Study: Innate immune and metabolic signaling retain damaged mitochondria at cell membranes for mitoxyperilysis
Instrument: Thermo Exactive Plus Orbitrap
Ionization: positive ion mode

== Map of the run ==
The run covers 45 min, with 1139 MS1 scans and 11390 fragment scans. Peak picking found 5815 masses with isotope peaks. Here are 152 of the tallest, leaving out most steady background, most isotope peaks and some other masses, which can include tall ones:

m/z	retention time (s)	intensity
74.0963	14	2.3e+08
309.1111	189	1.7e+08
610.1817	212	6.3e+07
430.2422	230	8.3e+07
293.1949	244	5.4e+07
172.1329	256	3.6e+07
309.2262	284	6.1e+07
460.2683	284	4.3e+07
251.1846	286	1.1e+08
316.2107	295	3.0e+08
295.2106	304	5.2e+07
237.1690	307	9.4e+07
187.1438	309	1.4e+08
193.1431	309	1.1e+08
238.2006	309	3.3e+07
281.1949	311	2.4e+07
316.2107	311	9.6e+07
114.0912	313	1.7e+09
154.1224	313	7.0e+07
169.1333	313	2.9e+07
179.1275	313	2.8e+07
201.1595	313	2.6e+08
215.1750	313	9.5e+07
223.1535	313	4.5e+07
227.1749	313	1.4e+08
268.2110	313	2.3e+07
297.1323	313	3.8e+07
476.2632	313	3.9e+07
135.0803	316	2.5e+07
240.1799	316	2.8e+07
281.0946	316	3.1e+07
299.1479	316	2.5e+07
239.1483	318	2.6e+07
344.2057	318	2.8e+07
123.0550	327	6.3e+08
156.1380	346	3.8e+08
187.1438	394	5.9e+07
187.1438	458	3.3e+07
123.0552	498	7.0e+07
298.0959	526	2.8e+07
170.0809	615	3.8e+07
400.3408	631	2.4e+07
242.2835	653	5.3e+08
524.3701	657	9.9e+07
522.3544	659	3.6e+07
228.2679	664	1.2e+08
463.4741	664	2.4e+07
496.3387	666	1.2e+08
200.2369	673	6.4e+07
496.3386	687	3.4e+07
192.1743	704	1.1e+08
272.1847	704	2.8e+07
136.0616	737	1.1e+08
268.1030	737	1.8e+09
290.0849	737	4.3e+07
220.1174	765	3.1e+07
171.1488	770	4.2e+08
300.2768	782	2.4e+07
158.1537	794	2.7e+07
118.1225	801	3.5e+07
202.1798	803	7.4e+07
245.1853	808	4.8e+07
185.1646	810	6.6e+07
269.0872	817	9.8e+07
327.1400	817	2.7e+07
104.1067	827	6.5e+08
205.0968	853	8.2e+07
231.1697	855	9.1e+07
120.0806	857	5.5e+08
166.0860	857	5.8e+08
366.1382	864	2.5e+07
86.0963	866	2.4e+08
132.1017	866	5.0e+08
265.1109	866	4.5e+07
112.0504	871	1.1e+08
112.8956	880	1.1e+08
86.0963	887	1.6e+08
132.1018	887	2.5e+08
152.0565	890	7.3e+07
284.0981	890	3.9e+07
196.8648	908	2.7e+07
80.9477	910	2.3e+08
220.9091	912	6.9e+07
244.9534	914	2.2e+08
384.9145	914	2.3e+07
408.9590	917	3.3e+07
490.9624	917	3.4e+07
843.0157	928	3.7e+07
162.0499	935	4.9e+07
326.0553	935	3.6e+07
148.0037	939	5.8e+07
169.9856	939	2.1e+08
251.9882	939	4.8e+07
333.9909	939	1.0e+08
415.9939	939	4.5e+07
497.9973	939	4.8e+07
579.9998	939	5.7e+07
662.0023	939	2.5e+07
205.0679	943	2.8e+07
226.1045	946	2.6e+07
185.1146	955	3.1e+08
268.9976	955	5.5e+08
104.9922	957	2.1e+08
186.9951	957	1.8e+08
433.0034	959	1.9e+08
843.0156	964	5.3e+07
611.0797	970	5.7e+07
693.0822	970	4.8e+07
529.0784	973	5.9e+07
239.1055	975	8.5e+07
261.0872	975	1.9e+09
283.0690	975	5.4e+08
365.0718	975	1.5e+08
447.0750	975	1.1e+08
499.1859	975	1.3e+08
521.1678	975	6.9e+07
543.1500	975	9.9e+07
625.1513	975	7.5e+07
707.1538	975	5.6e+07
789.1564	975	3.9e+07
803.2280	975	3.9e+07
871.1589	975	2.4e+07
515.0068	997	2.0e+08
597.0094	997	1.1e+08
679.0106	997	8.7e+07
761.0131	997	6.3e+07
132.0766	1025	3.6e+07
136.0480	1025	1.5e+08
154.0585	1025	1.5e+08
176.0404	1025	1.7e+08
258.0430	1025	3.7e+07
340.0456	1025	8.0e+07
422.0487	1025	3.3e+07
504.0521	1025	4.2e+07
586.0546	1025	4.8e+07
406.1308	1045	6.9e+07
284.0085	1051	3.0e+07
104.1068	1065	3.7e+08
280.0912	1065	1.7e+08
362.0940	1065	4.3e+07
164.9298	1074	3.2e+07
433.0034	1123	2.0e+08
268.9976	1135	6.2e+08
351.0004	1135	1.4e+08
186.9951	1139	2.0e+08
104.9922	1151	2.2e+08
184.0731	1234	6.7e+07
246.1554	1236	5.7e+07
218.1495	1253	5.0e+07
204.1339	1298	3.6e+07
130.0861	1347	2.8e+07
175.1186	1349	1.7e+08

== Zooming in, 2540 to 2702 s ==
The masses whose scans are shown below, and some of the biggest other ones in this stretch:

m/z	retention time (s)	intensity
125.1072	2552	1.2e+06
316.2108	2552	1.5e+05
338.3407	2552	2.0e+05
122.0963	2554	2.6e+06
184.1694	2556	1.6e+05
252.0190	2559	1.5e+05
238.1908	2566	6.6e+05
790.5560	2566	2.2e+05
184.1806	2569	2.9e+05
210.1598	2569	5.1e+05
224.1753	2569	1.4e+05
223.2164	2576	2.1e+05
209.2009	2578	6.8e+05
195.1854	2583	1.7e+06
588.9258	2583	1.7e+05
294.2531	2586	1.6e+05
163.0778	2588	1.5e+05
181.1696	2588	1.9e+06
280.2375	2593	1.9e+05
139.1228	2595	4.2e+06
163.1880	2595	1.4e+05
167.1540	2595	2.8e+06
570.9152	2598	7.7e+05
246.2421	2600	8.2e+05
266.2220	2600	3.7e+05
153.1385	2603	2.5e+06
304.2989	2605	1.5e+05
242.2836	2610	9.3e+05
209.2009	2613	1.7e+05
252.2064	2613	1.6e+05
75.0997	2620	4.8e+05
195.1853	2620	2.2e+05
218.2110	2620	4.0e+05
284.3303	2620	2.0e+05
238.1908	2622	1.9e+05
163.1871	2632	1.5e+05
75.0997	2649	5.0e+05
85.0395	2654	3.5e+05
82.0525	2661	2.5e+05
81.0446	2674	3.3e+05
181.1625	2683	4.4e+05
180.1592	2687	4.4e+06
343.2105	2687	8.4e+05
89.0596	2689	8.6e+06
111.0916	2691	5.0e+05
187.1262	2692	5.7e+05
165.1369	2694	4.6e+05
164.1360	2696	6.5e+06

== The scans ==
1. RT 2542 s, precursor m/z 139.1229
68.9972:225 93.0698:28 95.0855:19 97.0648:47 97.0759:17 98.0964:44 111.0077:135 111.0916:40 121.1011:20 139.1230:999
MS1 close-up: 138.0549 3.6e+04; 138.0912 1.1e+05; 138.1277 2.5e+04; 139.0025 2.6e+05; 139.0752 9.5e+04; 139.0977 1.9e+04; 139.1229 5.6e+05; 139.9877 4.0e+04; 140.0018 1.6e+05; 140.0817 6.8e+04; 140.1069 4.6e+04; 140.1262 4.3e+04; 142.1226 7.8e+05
Ion formula probably C8H15N2+.

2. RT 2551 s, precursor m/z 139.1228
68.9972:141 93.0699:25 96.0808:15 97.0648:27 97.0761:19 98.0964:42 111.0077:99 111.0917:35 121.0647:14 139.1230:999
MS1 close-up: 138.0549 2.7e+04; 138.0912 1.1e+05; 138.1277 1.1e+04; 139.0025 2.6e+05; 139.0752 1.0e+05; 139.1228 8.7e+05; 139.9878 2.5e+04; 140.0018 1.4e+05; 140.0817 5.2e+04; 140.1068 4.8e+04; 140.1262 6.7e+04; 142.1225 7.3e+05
Ion formula probably C8H15N2+.

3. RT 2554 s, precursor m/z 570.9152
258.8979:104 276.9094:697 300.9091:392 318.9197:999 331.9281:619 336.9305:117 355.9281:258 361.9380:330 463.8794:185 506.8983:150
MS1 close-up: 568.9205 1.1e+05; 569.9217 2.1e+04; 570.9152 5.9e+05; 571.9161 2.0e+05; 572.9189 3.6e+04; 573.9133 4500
Reads as inorganic or metal-containing ion. (p = 0.80)

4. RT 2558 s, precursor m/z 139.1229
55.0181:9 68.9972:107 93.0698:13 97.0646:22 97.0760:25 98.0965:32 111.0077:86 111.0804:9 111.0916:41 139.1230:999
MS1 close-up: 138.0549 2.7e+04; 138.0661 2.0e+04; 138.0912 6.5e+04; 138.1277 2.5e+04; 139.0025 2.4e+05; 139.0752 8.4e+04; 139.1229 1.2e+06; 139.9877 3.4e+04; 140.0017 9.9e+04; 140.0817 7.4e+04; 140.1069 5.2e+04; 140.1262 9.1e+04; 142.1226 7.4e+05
Ion formula probably C8H15N2+.

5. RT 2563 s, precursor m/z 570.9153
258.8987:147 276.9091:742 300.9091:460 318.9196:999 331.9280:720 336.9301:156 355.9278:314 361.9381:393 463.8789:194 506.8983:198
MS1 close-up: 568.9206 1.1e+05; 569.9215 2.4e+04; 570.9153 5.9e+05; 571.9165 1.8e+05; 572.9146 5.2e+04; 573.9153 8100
Reads as inorganic or metal-containing ion. (p = 0.80)

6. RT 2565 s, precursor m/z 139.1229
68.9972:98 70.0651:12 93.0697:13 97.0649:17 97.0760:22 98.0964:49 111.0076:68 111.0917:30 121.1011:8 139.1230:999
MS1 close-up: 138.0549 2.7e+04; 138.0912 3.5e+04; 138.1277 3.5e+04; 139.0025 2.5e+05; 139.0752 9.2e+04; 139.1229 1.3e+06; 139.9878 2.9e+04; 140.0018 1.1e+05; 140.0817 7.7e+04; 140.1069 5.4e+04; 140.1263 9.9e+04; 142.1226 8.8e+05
Ion formula probably C8H15N2+.

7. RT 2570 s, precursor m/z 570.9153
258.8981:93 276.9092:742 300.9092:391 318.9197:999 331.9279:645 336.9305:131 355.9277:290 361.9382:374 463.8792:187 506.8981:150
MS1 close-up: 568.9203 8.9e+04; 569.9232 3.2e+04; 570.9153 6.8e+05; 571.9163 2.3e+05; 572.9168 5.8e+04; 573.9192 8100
Reads as inorganic or metal-containing ion. (p = 0.80)

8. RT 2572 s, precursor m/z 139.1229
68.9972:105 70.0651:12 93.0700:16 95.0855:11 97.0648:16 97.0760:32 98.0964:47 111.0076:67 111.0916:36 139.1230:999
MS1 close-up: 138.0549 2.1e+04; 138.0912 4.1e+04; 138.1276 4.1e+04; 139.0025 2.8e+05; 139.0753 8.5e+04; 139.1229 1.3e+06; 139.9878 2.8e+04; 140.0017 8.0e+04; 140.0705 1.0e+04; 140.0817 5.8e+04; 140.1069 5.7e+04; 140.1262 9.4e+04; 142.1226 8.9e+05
Ion formula probably C8H15N2+.

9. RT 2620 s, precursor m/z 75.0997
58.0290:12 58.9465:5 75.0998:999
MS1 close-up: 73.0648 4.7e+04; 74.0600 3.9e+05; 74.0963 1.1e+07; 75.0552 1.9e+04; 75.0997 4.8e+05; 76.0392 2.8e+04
Ion formula probably C4H12N+. The selected precursor is its M+1 isotope peak.

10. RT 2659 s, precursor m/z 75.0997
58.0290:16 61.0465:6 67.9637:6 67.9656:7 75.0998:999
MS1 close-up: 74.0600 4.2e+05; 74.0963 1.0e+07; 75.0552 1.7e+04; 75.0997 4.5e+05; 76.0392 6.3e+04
Ion formula probably C4H12N+. The selected precursor is its M+1 isotope peak.

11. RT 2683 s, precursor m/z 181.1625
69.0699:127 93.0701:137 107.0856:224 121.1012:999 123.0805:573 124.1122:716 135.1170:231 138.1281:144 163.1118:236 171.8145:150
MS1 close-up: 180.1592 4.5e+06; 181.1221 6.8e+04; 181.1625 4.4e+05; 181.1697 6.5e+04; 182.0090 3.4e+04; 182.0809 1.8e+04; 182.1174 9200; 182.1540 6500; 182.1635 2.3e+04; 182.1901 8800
No formula scored well. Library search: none.

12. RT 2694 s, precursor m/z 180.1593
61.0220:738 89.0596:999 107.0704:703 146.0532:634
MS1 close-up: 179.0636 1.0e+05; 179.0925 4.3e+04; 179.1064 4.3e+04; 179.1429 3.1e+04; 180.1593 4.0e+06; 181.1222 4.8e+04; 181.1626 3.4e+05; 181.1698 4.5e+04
Ion formula probably C8H22NO3+. (p = 0.51).
Assigned peaks:
107.0704: C4H11O3+
89.0596: C4H9O2+

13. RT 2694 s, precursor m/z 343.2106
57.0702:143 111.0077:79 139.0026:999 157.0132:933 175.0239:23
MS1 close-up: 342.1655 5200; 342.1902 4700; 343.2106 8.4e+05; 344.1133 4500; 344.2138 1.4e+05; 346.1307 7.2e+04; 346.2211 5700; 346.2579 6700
Tentatively tributyl (Z)-prop-1-ene-1,2,3-tricarboxylate, CCCCOC(=O)C=C(CC(=O)OCCCC)C(=O)OCCCC or a related isomer (C18H30O6, [M+H]+). (p = 0.53). Likely class: Carboxylic acids and derivatives.
Assigned peaks:
157.0132: C6H5O5+
111.0077: C5H3O3+
57.0702: C4H9+

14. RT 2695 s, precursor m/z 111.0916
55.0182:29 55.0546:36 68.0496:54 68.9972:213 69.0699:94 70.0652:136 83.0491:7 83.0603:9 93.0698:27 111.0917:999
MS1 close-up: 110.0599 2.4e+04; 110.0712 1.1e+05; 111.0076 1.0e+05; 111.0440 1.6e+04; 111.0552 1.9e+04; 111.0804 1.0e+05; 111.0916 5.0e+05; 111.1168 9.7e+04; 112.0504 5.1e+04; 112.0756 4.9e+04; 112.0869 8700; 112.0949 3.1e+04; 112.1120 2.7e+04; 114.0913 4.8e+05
Composition C6H11N2+; not identified further. (p = 0.97).
Assigned peaks:
111.0917: C6H11N2+ precursor
83.0603: C4H7N2+
70.0652: C4H8N+
69.0699: C5H9+
68.0496: C4H6N+
55.0546: C4H7+

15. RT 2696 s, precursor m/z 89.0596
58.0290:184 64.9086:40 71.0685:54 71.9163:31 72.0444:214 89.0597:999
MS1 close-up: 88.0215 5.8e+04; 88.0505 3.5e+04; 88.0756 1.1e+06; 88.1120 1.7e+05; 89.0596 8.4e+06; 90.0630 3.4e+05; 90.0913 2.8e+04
Ion formula probably C4H9O2+. This ion alone may not settle the call.

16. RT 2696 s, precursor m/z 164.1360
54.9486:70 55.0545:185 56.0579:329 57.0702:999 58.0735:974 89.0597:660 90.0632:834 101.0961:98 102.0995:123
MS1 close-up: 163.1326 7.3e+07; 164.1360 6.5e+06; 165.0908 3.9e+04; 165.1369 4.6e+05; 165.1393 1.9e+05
No formula scored well. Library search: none.

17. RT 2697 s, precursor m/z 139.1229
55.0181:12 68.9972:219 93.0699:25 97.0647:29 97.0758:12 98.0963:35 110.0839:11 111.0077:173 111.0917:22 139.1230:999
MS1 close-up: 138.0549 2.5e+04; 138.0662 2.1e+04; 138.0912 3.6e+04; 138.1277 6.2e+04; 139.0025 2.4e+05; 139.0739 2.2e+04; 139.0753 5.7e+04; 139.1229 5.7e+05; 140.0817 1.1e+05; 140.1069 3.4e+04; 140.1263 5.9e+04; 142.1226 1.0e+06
Ion formula probably C8H15N2+.

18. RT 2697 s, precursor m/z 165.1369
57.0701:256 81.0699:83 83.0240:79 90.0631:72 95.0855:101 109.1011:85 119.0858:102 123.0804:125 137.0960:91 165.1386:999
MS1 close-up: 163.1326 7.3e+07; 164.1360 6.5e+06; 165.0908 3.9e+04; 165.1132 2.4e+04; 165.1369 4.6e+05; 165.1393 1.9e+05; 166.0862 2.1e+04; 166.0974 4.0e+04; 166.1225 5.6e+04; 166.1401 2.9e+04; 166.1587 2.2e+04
Ion formula probably C10H17N2+.

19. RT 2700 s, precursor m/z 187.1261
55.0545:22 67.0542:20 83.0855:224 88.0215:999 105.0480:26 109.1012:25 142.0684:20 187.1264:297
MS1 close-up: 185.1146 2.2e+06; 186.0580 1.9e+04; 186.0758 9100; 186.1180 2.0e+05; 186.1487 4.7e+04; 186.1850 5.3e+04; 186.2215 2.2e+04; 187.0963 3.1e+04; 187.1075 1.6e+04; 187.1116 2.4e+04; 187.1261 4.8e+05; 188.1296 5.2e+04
[M+H]+ of C9H18N2S, probably 3-cyclohexyl-1,1-dimethylthiourea, CN(C)C(=S)NC1CCCCC1. (p = 0.75).
Assigned peaks:
187.1264: C9H19N2S+ precursor
88.0215: C3H6NS+
83.0855: C6H11+ from *C1CCCCC1
Chance of each structure for C9H18N2S [M+H]+:
3-cyclohexyl-1,1-dimethylthiourea, CN(C)C(=S)NC1CCCCC1, p=75%
none of these, p=25%

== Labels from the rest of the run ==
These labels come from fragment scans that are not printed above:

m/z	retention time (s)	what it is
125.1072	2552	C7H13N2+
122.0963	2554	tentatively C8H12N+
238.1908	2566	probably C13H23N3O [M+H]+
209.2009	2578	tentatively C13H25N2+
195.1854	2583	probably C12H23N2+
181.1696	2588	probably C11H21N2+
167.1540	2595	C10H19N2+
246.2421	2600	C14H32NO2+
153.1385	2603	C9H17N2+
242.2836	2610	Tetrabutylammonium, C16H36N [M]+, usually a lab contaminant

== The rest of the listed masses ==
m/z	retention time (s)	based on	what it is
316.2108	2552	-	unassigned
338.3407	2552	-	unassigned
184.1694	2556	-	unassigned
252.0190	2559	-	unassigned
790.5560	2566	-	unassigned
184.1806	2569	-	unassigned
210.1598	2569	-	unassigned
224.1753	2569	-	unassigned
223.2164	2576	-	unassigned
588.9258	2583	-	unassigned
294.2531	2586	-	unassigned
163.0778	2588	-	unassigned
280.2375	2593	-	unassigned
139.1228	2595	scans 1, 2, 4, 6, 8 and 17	tentatively C8H15N2+
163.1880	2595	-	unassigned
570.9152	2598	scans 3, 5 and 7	probably an inorganic or metal-containing ion
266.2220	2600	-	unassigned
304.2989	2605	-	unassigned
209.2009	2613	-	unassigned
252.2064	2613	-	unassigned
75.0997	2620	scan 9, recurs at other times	perhaps an isotope peak of C4H12N+ (perhaps background, or a peak's tail)
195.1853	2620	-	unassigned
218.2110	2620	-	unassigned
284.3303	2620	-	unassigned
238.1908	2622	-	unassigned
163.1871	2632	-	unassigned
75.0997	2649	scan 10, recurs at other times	perhaps an isotope peak of C4H12N+ (perhaps background, or a peak's tail)
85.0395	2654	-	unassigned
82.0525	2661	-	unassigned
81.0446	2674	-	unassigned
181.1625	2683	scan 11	unassigned
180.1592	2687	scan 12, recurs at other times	tentatively C8H22NO3+ (perhaps background, or a peak's tail)
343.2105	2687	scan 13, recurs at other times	tentatively tributyl (Z)-prop-1-ene-1,2,3-tricarboxylate or an isomer, C18H30O6 [M+H]+, usually a lab contaminant (perhaps background, or a peak's tail)
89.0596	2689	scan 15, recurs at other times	tentatively C4H9O2+ (perhaps background, or a peak's tail)
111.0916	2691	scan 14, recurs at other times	C6H11N2+ (perhaps background, or a peak's tail)
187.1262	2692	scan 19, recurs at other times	likely 3-cyclohexyl-1,1-dimethylthiourea, C9H18N2S [M+H]+ (perhaps background, or a peak's tail)
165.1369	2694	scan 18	tentatively C10H17N2+
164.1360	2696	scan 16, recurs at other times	unassigned (perhaps background, or a peak's tail)